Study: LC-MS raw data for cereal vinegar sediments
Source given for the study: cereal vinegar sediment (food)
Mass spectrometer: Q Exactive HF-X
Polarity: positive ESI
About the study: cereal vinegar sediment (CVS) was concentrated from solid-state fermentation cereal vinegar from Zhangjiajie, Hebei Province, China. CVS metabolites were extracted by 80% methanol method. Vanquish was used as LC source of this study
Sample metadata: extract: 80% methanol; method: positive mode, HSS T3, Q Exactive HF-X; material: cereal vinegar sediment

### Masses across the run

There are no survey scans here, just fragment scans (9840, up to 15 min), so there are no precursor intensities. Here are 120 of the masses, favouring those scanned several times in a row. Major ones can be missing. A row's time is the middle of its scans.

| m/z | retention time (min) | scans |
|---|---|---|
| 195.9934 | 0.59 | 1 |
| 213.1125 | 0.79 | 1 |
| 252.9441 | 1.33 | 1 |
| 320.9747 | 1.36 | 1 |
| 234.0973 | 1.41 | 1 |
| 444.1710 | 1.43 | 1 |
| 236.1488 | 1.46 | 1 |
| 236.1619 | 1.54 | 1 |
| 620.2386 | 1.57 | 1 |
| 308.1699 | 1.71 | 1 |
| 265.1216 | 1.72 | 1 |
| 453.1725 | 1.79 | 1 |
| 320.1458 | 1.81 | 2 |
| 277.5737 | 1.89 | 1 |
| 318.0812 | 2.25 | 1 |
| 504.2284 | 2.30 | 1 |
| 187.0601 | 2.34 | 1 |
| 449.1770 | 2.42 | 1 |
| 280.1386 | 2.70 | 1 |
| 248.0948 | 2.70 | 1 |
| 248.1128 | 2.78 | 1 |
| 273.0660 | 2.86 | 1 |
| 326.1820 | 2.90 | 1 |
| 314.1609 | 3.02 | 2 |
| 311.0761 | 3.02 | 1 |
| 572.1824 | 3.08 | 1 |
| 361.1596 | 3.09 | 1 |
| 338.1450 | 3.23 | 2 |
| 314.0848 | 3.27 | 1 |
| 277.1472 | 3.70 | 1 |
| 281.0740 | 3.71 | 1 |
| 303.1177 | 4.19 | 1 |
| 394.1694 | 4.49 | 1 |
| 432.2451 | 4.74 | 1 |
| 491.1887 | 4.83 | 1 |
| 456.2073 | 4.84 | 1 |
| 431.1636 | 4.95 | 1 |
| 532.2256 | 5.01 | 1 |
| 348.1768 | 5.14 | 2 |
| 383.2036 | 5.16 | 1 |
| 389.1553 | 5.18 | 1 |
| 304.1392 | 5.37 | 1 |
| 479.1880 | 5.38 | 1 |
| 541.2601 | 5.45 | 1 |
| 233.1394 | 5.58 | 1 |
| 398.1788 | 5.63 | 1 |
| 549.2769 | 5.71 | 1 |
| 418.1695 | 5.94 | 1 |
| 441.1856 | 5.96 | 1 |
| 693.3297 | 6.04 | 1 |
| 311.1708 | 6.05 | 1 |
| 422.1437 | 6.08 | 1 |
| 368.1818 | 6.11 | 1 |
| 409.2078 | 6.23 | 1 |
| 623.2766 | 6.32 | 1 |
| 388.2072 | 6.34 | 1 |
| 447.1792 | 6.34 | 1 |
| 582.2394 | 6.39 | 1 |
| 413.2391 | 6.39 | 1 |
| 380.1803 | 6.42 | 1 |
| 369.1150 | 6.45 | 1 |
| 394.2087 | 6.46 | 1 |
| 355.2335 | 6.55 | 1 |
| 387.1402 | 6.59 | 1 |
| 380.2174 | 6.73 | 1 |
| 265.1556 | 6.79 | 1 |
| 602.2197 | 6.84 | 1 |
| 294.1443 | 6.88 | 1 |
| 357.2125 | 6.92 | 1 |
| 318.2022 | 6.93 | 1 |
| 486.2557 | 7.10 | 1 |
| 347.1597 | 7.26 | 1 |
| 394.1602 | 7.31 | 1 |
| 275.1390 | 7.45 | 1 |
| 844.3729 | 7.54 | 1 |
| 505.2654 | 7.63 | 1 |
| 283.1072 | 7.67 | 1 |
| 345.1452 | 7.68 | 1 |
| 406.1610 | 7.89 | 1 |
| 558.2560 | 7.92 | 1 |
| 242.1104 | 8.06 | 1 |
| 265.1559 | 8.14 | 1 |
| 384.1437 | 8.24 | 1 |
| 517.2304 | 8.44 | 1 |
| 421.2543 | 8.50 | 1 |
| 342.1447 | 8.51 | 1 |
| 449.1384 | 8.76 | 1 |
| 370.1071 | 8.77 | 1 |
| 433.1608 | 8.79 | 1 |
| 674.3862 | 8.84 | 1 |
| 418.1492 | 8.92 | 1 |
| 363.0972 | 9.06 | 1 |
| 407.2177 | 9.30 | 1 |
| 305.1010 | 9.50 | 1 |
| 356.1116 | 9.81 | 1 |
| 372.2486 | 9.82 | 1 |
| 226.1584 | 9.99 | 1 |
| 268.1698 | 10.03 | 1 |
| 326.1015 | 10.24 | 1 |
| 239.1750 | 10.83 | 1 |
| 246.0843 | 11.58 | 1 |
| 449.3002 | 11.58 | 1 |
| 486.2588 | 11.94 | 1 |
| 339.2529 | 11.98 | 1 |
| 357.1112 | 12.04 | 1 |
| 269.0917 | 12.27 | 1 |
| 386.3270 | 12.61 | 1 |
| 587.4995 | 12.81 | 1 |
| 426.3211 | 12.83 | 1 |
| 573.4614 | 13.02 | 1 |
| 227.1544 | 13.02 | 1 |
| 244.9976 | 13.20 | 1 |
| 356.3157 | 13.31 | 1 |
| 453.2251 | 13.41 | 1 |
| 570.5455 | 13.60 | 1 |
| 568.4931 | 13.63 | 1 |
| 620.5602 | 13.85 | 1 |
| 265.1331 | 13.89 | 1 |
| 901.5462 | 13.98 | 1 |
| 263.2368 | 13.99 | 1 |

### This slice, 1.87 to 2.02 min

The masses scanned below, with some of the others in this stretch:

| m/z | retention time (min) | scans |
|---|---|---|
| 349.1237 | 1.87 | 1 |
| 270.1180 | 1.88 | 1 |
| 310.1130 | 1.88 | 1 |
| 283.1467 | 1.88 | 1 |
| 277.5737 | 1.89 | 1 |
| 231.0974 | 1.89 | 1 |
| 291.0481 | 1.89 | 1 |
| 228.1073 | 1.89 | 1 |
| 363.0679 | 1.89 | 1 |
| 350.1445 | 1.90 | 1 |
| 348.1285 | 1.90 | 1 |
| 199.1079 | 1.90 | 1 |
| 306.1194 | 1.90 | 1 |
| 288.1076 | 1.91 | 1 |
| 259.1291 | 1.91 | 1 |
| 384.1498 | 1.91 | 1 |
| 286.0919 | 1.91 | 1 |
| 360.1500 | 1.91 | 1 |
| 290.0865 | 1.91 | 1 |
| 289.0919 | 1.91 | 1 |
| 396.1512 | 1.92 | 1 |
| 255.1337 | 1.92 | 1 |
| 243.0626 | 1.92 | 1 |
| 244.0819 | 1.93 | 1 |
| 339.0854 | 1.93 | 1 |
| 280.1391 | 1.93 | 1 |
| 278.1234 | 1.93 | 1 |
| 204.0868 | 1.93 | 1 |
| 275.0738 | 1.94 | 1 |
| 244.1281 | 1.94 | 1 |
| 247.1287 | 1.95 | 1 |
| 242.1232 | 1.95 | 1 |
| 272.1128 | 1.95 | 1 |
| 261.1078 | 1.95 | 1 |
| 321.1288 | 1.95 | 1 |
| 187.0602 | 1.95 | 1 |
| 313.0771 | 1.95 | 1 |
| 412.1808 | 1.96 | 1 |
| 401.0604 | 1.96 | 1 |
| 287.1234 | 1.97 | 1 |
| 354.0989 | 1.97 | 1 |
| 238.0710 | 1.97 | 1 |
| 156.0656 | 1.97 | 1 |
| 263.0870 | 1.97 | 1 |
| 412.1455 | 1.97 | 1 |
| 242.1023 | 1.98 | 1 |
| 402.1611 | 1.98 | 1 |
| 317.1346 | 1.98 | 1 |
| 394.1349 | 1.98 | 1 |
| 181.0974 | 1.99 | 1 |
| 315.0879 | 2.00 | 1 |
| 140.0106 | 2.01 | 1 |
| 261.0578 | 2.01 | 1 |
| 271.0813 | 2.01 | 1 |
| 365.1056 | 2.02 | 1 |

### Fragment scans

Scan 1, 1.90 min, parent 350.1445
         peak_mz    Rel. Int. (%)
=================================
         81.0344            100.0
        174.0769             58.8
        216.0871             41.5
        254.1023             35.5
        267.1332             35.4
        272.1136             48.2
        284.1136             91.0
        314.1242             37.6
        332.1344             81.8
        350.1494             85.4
Precursor loses 2 H2O to 314.1242. Low-mass fragments fit 174.0769 C7H12NO4+, 81.0344 C5H5O+.

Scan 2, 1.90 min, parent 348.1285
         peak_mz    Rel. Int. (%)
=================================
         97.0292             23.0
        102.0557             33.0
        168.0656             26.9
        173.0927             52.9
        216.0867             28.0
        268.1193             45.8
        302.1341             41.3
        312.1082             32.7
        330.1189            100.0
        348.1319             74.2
Ion formula C14H22NO9+; adduct and structure open. Another ion of the same compound would help confirm this.
Annotated peaks: 97.0292: C5H5O2+; 102.0557: C4H8NO2+; 168.0656: C8H10NO3+; 216.0867: C9H14NO5+; 268.1193: C13H18NO5+; 312.1082: C14H18NO7+; 330.1189: C14H20NO8+; 348.1319: C14H22NO9+ precursor

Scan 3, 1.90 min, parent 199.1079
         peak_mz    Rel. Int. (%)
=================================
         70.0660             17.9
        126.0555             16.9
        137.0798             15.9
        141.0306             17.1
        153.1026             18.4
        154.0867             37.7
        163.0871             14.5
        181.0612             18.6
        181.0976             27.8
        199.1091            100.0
Ion formula C9H15N2O3+; adduct and structure open.
Annotated peaks: 70.0660: C4H8N+; 126.0555: C6H8NO2+; 141.0306: C5H5N2O3+; 153.1026: C8H13N2O+; 154.0867: C8H12NO2+; 163.0871: C9H11N2O+; 181.0976: C9H13N2O2+; 199.1091: C9H15N2O3+ precursor

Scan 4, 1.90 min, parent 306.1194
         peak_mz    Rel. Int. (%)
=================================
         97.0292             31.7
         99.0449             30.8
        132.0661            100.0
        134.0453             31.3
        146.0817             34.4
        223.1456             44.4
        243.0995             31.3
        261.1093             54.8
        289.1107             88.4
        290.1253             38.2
Low-mass fragments fit 146.0817 C6H12NO3+, 132.0661 C5H10NO3+, 99.0449 C5H7O2+, 97.0292 C5H5O2+.

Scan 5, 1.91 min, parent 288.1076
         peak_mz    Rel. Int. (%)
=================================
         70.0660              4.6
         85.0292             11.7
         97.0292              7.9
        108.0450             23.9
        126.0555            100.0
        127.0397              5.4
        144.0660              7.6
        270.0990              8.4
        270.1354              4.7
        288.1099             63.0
Ion formula C12H18NO7+; adduct and structure open.
Annotated peaks: 70.0660: C4H8N+; 85.0292: C4H5O2+; 97.0292: C5H5O2+; 108.0450: C6H6NO+; 126.0555: C6H8NO2+; 127.0397: C6H7O3+; 144.0660: C6H10NO3+; 270.0990: C12H16NO6+; 288.1099: C12H18NO7+ precursor

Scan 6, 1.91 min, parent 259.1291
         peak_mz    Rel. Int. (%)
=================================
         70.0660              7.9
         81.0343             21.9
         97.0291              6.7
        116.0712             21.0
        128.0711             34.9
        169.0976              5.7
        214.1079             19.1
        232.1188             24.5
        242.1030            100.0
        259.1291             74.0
Ion formula C11H19N2O5+; adduct and structure open.
Annotated peaks: 70.0660: C4H8N+; 81.0343: C5H5O+; 97.0291: C5H5O2+; 116.0712: C5H10NO2+; 128.0711: C6H10NO2+; 169.0976: C8H13N2O2+; 214.1079: C10H16NO4+; 232.1188: C10H18NO5+; 242.1030: C11H16NO5+; 259.1291: C11H19N2O5+ precursor

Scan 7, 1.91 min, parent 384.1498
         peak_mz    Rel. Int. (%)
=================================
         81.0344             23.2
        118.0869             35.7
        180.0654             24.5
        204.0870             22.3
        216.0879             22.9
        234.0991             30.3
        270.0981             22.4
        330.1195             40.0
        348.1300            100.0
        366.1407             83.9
Precursor loses H2O to 366.1407, 2 H2O to 348.1300, 3 H2O to 330.1195, C6H12O6 to 204.0870. Low-mass fragments fit 118.0869 C5H12NO2+, 81.0344 C5H5O+.

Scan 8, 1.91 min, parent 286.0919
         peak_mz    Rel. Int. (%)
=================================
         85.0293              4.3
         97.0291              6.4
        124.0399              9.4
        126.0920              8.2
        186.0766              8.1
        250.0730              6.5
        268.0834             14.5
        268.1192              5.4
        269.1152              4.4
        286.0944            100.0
Ion formula C12H16NO7+; adduct and structure open.
Annotated peaks: 85.0293: C4H5O2+; 97.0291: C5H5O2+; 124.0399: C6H6NO2+; 126.0920: C7H12NO+; 186.0766: C8H12NO4+; 250.0730: C12H12NO5+; 268.0834: C12H14NO6+; 286.0944: C12H16NO7+ precursor

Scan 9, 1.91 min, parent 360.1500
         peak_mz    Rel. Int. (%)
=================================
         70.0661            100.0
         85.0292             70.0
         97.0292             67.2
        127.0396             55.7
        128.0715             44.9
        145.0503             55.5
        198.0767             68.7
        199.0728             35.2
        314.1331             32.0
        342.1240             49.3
Best ion formula, uncertain: C12H26NO11+. Another ion of the same compound would help confirm this.
Annotated peaks: 70.0661: C4H8N+; 85.0292: C4H5O2+; 97.0292: C5H5O2+; 127.0396: C6H7O3+; 128.0715: C6H10NO2+; 145.0503: C6H9O4+; 198.0767: C9H12NO4+

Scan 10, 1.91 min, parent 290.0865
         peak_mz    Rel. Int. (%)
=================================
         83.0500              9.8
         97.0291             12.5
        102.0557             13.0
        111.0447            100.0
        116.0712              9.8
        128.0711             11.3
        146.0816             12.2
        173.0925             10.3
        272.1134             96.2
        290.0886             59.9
Best ion formula, uncertain: C11H16NO8+. Another ion of the same compound would help confirm this.
Annotated peaks: 83.0500: C5H7O+; 97.0291: C5H5O2+; 102.0557: C4H8NO2+; 111.0447: C6H7O2+; 116.0712: C5H10NO2+; 128.0711: C6H10NO2+; 146.0816: C6H12NO3+; 290.0886: C11H16NO8+ precursor

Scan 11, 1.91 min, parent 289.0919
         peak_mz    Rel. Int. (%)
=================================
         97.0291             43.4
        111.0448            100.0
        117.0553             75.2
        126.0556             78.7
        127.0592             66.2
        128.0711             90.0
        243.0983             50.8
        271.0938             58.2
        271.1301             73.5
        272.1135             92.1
Low-mass fragments fit 128.0711 C6H10NO2+, 126.0556 C6H8NO2+, 117.0553 C5H9O3+, 111.0448 C6H7O2+, 97.0291 C5H5O2+.

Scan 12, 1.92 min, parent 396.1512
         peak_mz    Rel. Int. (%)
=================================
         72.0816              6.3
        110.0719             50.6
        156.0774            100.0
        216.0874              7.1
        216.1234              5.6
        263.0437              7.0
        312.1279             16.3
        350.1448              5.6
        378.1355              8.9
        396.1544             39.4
Ion C16H22N5O7+, likely [M+H-H2O]+ of C16H23N5O8; structure open. This scan alone may not settle the call.
Annotated peaks: 72.0816: C4H10N+; 110.0719: C5H8N3+; 156.0774: C6H10N3O2+; 216.0874: C9H14NO5+; 216.1234: C10H18NO4+; 396.1544: C16H22N5O7+ precursor
Ranked candidates: NC(CCC(=O)O)C(=O)NC(CCC(=O)O)C(=O)NC(Cc1cnc[nH]1)C(=O)O as [M+H-H2O]+ (0.23); O=C(O)CCC(NC(=O)C1CCC(=O)N1)C(=O)NC(Cc1cnc[nH]1)C(=O)O as [M+H]+ (in silico) (0.06); none of these (0.71)

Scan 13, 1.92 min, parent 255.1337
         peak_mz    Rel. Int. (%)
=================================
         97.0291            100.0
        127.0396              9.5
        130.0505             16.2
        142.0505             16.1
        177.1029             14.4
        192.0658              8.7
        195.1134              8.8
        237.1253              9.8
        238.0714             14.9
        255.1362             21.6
Ion formula C12H19N2O4+; adduct and structure open.
Annotated peaks: 97.0291: C5H5O2+; 127.0396: C6H7O3+; 130.0505: C5H8NO3+; 142.0505: C6H8NO3+; 177.1029: C10H13N2O+; 192.0658: C10H10NO3+; 195.1134: C10H15N2O2+; 237.1253: C12H17N2O3+; 255.1362: C12H19N2O4+ precursor

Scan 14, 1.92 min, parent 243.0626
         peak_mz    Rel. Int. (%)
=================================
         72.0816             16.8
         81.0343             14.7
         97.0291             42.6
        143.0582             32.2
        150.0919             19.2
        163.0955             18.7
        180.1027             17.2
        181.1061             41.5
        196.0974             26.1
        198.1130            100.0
Low-mass fragments fit 97.0291 C5H5O2+, 81.0343 C5H5O+.

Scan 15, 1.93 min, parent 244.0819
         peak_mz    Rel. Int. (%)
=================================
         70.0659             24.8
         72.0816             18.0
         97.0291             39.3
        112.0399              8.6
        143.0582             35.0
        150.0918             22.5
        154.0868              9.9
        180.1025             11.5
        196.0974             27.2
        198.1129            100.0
Best ion formula, uncertain: C10H14NO6+. Another ion of the same compound would help confirm this.
Annotated peaks: 70.0659: C4H8N+; 72.0816: C4H10N+; 97.0291: C5H5O2+; 112.0399: C5H6NO2+; 154.0868: C8H12NO2+

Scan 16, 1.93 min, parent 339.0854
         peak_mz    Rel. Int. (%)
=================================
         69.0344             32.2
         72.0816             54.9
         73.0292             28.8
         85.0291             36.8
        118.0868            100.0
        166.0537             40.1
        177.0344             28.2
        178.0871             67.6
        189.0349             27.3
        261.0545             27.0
Candidate ion formulas, none certain: C14H16ClN4O4+, score 0.09. Precursor loses C6H10O5 to 177.0344. Low-mass fragments fit 118.0868 C5H12NO2+, 85.0291 C4H5O2+, 73.0292 C3H5O2+, 72.0816 C4H10N+.

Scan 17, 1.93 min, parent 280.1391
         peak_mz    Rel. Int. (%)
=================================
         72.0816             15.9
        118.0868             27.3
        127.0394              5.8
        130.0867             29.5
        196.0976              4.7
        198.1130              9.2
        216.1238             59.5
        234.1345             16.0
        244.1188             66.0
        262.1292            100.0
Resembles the [M+H]+ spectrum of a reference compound (CC(C)CC(NC(C=O)C(O)C(O)C(O)CO)C(=O)O, m/z 294.1547); the precursor differs by -CH2. Formula C11H21NO7, [M+H]+. Treat the relationship as a lead only.
Annotated peaks: 72.0816: C4H10N+; 118.0868: C5H12NO2+; 127.0394: C6H7O3+; 196.0976: C10H14NO3+; 198.1130: C10H16NO3+; 216.1238: C10H18NO4+; 234.1345: C10H20NO5+; 244.1188: C11H18NO5+; 262.1292: C11H20NO6+

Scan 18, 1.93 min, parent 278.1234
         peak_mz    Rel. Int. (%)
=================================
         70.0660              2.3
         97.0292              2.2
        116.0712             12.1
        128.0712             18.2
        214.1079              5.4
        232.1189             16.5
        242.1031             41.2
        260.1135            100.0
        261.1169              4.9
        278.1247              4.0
Ion C11H20NO7+, likely [M+H]+ of C11H19NO7; structure open. Class: Carboxylic acids and derivatives.
Annotated peaks: 116.0712: C5H10NO2+; 128.0712: C6H10NO2+; 214.1079: C10H16NO4+; 232.1189: C10H18NO5+; 242.1031: C11H16NO5+; 260.1135: C11H18NO6+; 278.1247: C11H20NO7+ precursor
Ranked candidates for C11H19NO7 [M+H]+: N-(1-Deoxy-1-fructosyl)proline, O=C(O)C1CCCN1CC1(O)OC(CO)C(O)C1O (0.27); O=C(O)C1CCCN1CC1(O)OCC(O)C(O)C1O (0.16); O=C(OCC1OC(O)C(O)C(O)C1O)C1CCCN1 (0.04); O=CC(O)C(O)C(O)C(O)CN1CCCC1C(=O)O (in silico) (0.04); none of these (0.49)

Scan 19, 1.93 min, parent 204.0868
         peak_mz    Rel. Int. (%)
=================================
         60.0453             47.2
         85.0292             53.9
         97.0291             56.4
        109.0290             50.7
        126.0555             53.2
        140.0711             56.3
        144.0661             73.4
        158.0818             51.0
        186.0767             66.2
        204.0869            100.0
Ion formula C8H14NO5+; adduct and structure open.
Annotated peaks: 60.0453: C2H6NO+; 85.0292: C4H5O2+; 97.0291: C5H5O2+; 109.0290: C6H5O2+; 126.0555: C6H8NO2+; 140.0711: C7H10NO2+; 144.0661: C6H10NO3+; 158.0818: C7H12NO3+; 186.0767: C8H12NO4+; 204.0869: C8H14NO5+ precursor

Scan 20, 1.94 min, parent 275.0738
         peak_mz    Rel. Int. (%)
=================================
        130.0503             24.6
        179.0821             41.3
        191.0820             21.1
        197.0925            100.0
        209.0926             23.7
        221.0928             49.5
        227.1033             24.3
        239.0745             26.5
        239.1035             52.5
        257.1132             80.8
Ion formula C9H16NaO8+; adduct and structure open. Another ion of the same compound would help confirm this. Much of the strong signal is not assigned to this ion.

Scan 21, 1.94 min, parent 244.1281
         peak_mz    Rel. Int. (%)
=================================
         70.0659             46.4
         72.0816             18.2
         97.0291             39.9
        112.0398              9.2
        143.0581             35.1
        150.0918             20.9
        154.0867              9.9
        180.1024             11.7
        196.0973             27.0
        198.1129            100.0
Low-mass fragments fit 154.0867 C8H12NO2+, 112.0398 C5H6NO2+, 97.0291 C5H5O2+, 72.0816 C4H10N+, 70.0659 C4H8N+.

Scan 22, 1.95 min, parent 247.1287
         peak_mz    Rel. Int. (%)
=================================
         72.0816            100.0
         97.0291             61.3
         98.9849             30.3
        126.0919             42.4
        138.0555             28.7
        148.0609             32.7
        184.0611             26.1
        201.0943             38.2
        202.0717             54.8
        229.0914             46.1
Ion C10H19N2O5+, likely [M+H]+ of C10H18N2O5; structure open. Class: Carboxylic acids and derivatives.
Annotated peaks: 72.0816: C4H10N+; 97.0291: C5H5O2+; 126.0919: C7H12NO+; 138.0555: C7H8NO2+; 148.0609: C5H10NO4+; 184.0611: C8H10NO4+; 202.0717: C8H12NO5+

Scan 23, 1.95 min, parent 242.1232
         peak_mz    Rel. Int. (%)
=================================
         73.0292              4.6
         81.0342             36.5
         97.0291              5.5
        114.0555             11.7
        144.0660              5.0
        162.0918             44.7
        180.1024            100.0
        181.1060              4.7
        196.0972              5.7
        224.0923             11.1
Low-mass fragments fit 114.0555 C5H8NO2+, 97.0291 C5H5O2+, 81.0342 C5H5O+.

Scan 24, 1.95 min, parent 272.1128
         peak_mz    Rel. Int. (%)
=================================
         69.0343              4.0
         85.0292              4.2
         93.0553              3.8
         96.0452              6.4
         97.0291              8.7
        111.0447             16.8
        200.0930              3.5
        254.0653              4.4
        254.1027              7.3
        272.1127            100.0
Ion formula C12H18NO6+; adduct and structure open.
Annotated peaks: 69.0343: C4H5O+; 85.0292: C4H5O2+; 93.0553: C3H9O3+; 96.0452: C5H6NO+; 97.0291: C5H5O2+; 111.0447: C6H7O2+; 200.0930: C9H14NO4+; 254.1027: C12H16NO5+; 272.1127: C12H18NO6+ precursor

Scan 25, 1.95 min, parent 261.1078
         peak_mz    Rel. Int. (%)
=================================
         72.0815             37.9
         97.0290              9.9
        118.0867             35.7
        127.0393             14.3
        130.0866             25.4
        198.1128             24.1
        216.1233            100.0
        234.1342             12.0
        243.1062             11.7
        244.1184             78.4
Low-mass fragments fit 130.0866 C6H12NO2+, 127.0393 C6H7O3+, 118.0867 C5H12NO2+, 97.0290 C5H5O2+, 72.0815 C4H10N+.

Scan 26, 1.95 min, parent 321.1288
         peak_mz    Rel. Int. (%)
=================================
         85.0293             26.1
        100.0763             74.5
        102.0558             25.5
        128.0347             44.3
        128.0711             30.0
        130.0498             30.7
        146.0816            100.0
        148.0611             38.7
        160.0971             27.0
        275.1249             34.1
Ion C12H21N2O8+, likely [M+H]+ of C12H20N2O8; structure open.
Annotated peaks: 85.0293: C4H5O2+; 100.0763: C5H10NO+; 102.0558: C4H8NO2+; 128.0347: C5H6NO3+; 128.0711: C6H10NO2+; 130.0498: C5H8NO3+; 146.0816: C6H12NO3+; 148.0611: C5H10NO4+; 160.0971: C7H14NO3+; 275.1249: C11H19N2O6+

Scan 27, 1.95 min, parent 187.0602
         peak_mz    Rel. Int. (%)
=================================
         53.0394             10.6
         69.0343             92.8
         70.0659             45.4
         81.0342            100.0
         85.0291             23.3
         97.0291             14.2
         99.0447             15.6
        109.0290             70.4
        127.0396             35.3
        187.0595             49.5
Precursor loses C2H4O2 to 127.0396. Low-mass fragments fit 127.0396 C6H7O3+, 109.0290 C6H5O2+, 99.0447 C5H7O2+, 97.0291 C5H5O2+, 85.0291 C4H5O2+, 81.0342 C5H5O+, 69.0343 C4H5O+.

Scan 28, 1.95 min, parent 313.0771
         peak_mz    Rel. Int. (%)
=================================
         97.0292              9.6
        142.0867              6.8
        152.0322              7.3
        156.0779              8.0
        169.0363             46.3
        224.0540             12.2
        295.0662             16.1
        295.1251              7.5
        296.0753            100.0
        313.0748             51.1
Low-mass fragments fit 156.0779 C6H10N3O2+, 97.0292 C5H5O2+.

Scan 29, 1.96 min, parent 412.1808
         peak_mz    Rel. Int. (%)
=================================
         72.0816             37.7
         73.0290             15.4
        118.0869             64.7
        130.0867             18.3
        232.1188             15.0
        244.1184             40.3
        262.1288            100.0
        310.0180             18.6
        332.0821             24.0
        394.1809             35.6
Ion C16H30NO11+, likely [M+H]+ of C16H29NO11; structure open. Class: Carboxylic acids and derivatives.
Annotated peaks: 72.0816: C4H10N+; 73.0290: C3H5O2+; 118.0869: C5H12NO2+; 130.0867: C6H12NO2+; 232.1188: C10H18NO5+; 244.1184: C11H18NO5+; 262.1288: C11H20NO6+

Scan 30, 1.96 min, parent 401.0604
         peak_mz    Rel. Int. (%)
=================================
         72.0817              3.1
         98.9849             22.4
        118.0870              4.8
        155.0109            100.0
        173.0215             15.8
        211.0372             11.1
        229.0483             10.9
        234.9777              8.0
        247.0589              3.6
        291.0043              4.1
Tentatively bis(glycerophospho)glycerol, O=P(O)(OCC(O)CO)OCC(O)COP(=O)(O)OCC(O)CO (C9H22O13P2, [M+H]+). Class: Organic phosphoric acids and derivatives.
Annotated peaks: 98.9849: H4O4P+; 155.0109: C3H8O5P+; 173.0215: C3H10O6P+; 211.0372: C6H12O6P+; 229.0483: C6H14O7P+; 234.9777: C3H9O8P2+; 291.0043: C6H13O9P2+
Ranked candidates for C9H22O13P2 [M+H]+: bis(glycerophospho)glycerol, O=P(O)(OCC(O)CO)OCC(O)COP(=O)(O)OCC(O)CO (0.61); O=P(O)(OCC(O)CO)OP(=O)(OCC(O)CO)OCC(O)CO (0.08); none of these (0.31)

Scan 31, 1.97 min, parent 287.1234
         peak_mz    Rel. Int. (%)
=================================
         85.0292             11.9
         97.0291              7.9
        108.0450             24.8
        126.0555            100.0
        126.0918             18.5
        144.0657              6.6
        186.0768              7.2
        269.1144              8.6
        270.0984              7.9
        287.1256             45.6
Ion formula C12H19N2O6+; adduct and structure open.
Annotated peaks: 85.0292: C4H5O2+; 97.0291: C5H5O2+; 108.0450: C6H6NO+; 126.0555: C6H8NO2+; 126.0918: C7H12NO+; 144.0657: C6H10NO3+; 186.0768: C8H12NO4+; 269.1144: C12H17N2O5+; 270.0984: C12H16NO6+; 287.1256: C12H19N2O6+ precursor

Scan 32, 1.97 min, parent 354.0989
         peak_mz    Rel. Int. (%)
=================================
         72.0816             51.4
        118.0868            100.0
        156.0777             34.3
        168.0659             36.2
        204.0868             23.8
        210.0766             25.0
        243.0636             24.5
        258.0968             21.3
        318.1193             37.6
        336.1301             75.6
Low-mass fragments fit 168.0659 C8H10NO3+, 156.0777 C6H10N3O2+, 118.0868 C5H12NO2+, 72.0816 C4H10N+.

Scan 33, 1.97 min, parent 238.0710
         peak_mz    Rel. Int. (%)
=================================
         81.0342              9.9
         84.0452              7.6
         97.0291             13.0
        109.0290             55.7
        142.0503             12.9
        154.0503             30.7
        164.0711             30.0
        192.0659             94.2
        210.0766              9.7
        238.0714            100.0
Ion formula C11H12NO5+; adduct and structure open. Class: Carboxylic acids and derivatives.
Annotated peaks: 81.0342: C5H5O+; 84.0452: C4H6NO+; 97.0291: C5H5O2+; 109.0290: C6H5O2+; 142.0503: C6H8NO3+; 154.0503: C7H8NO3+; 164.0711: C9H10NO2+; 192.0659: C10H10NO3+; 210.0766: C10H12NO4+; 238.0714: C11H12NO5+ precursor

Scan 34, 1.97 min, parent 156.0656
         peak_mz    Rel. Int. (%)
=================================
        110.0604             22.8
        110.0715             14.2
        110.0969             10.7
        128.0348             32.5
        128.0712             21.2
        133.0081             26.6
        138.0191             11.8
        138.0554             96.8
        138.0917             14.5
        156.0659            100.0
Ion formula C7H10NO3+; adduct and structure open.
Annotated peaks: 110.0604: C6H8NO+; 128.0348: C5H6NO3+; 128.0712: C6H10NO2+; 138.0554: C7H8NO2+; 156.0659: C7H10NO3+ precursor

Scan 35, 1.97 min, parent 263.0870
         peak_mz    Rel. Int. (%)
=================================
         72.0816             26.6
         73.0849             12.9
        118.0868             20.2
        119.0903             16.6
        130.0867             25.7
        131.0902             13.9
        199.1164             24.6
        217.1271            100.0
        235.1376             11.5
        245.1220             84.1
Low-mass fragments fit 130.0867 C6H12NO2+, 118.0868 C5H12NO2+, 72.0816 C4H10N+.

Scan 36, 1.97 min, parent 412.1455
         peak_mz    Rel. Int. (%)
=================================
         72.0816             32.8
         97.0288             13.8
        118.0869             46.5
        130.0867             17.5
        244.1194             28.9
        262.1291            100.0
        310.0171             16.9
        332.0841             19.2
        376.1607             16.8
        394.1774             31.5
Best ion formula, uncertain: C15H26NO12+.
Annotated peaks: 72.0816: C4H10N+; 97.0288: C5H5O2+; 118.0869: C5H12NO2+; 130.0867: C6H12NO2+; 244.1194: C11H18NO5+; 262.1291: C11H20NO6+; 310.0171: C9H10O12+•; 332.0841: C9H18NO12+

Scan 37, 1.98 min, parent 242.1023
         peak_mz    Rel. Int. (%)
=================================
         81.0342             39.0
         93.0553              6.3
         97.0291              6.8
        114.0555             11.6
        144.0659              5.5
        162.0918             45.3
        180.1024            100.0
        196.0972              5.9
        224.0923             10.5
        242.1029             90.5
Ion formula C11H16NO5+; adduct and structure open. Class: Carboxylic acids and derivatives.
Annotated peaks: 81.0342: C5H5O+; 93.0553: C3H9O3+; 97.0291: C5H5O2+; 114.0555: C5H8NO2+; 144.0659: C6H10NO3+; 162.0918: C10H12NO+; 180.1024: C10H14NO2+; 196.0972: C10H14NO3+; 224.0923: C11H14NO4+; 242.1029: C11H16NO5+ precursor

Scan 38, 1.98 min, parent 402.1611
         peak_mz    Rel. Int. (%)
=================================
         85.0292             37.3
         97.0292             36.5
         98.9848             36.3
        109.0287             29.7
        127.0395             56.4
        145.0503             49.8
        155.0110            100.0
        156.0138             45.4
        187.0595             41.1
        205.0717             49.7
Ion formula C14H28NO12+; adduct and structure open.
Annotated peaks: 85.0292: C4H5O2+; 97.0292: C5H5O2+; 109.0287: C6H5O2+; 127.0395: C6H7O3+; 145.0503: C6H9O4+; 205.0717: C8H13O6+

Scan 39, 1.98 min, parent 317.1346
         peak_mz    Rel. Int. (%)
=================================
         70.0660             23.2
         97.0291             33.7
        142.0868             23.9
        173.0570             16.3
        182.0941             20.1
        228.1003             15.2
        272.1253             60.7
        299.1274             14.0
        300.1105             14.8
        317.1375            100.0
Best ion formula, uncertain: C13H21N2O7+. Another ion of the same compound would help confirm this.
Annotated peaks: 70.0660: C4H8N+; 97.0291: C5H5O2+; 142.0868: C7H12NO2+; 173.0570: C6H9N2O4+; 182.0941: C10H14O3+•; 228.1003: C11H16O5+•; 317.1375: C13H21N2O7+ precursor

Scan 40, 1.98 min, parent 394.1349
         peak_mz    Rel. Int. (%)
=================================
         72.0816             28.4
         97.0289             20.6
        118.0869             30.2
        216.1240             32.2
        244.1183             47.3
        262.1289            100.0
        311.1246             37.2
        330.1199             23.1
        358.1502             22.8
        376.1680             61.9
Precursor loses CH2O2 + H2O to 330.1199. Low-mass fragments fit 118.0869 C5H12NO2+, 97.0289 C5H5O2+, 72.0816 C4H10N+.

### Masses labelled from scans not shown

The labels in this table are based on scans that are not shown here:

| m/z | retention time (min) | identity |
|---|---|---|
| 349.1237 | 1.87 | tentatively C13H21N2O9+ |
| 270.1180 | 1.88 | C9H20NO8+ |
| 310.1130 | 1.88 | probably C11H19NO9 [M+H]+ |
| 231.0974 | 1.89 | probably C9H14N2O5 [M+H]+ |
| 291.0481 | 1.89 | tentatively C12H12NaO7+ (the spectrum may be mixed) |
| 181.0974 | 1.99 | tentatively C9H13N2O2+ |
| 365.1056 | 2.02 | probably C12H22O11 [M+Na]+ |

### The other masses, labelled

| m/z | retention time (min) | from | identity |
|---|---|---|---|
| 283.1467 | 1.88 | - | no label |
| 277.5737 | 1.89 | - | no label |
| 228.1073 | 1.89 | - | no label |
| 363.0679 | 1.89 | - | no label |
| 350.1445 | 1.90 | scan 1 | no label |
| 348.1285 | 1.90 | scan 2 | probably C14H22NO9+ |
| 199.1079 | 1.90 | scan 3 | C9H15N2O3+ |
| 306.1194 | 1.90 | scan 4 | no label |
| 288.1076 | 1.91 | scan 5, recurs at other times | C12H18NO7+ (perhaps background, or a peak's tail) |
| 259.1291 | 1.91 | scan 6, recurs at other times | C11H19N2O5+ (perhaps background, or a peak's tail) |
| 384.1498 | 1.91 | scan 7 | no label |
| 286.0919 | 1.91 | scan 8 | C12H16NO7+ |
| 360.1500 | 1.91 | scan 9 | tentatively C12H26NO11+ |
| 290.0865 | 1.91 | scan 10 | tentatively C11H16NO8+ |
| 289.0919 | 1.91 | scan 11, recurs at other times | no label (perhaps background, or a peak's tail) |
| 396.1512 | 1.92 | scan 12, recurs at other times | probably C16H23N5O8 [M+H-H2O]+ (perhaps background, or a peak's tail) |
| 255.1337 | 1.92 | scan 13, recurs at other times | C12H19N2O4+ (perhaps background, or a peak's tail) |
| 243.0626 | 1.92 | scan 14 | no label |
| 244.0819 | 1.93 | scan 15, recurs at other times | tentatively C10H14NO6+ (perhaps background, or a peak's tail) |
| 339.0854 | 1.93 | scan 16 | no label |
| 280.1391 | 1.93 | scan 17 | probably C11H21NO7 [M+H]+ |
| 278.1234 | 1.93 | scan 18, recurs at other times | probably C11H19NO7 [M+H]+ (perhaps background, or a peak's tail) |
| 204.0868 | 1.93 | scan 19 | C8H14NO5+ |
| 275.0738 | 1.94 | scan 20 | probably C9H16NaO8+ (the spectrum may be mixed) |
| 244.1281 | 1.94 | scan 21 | no label |
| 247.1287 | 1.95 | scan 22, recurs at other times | probably C10H18N2O5 [M+H]+ (perhaps background, or a peak's tail) |
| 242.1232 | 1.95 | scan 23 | no label |
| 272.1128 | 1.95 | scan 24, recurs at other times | C12H18NO6+ (perhaps background, or a peak's tail) |
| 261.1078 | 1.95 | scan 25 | no label |
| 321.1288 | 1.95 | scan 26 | probably C12H20N2O8 [M+H]+ |
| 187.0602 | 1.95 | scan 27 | no label |
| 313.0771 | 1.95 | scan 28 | no label |
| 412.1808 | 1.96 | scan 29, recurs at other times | probably C16H29NO11 [M+H]+ (perhaps background, or a peak's tail) |
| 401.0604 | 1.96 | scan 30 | tentatively bis(glycerophospho)glycerol, C9H22O13P2 [M+H]+ |
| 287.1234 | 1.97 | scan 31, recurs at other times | C12H19N2O6+ (perhaps background, or a peak's tail) |
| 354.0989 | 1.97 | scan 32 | no label |
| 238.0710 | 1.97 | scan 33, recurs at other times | C11H12NO5+ (perhaps background, or a peak's tail) |
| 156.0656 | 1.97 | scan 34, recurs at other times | C7H10NO3+ (perhaps background, or a peak's tail) |
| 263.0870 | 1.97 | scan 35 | no label |
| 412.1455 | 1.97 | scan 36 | tentatively C15H26NO12+ |
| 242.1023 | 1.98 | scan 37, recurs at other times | C11H16NO5+ (perhaps background, or a peak's tail) |
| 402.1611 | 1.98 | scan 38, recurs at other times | C14H28NO12+ (perhaps background, or a peak's tail) |
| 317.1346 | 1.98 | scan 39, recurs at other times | tentatively C13H21N2O7+ (perhaps background, or a peak's tail) |
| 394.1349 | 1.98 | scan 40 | no label |
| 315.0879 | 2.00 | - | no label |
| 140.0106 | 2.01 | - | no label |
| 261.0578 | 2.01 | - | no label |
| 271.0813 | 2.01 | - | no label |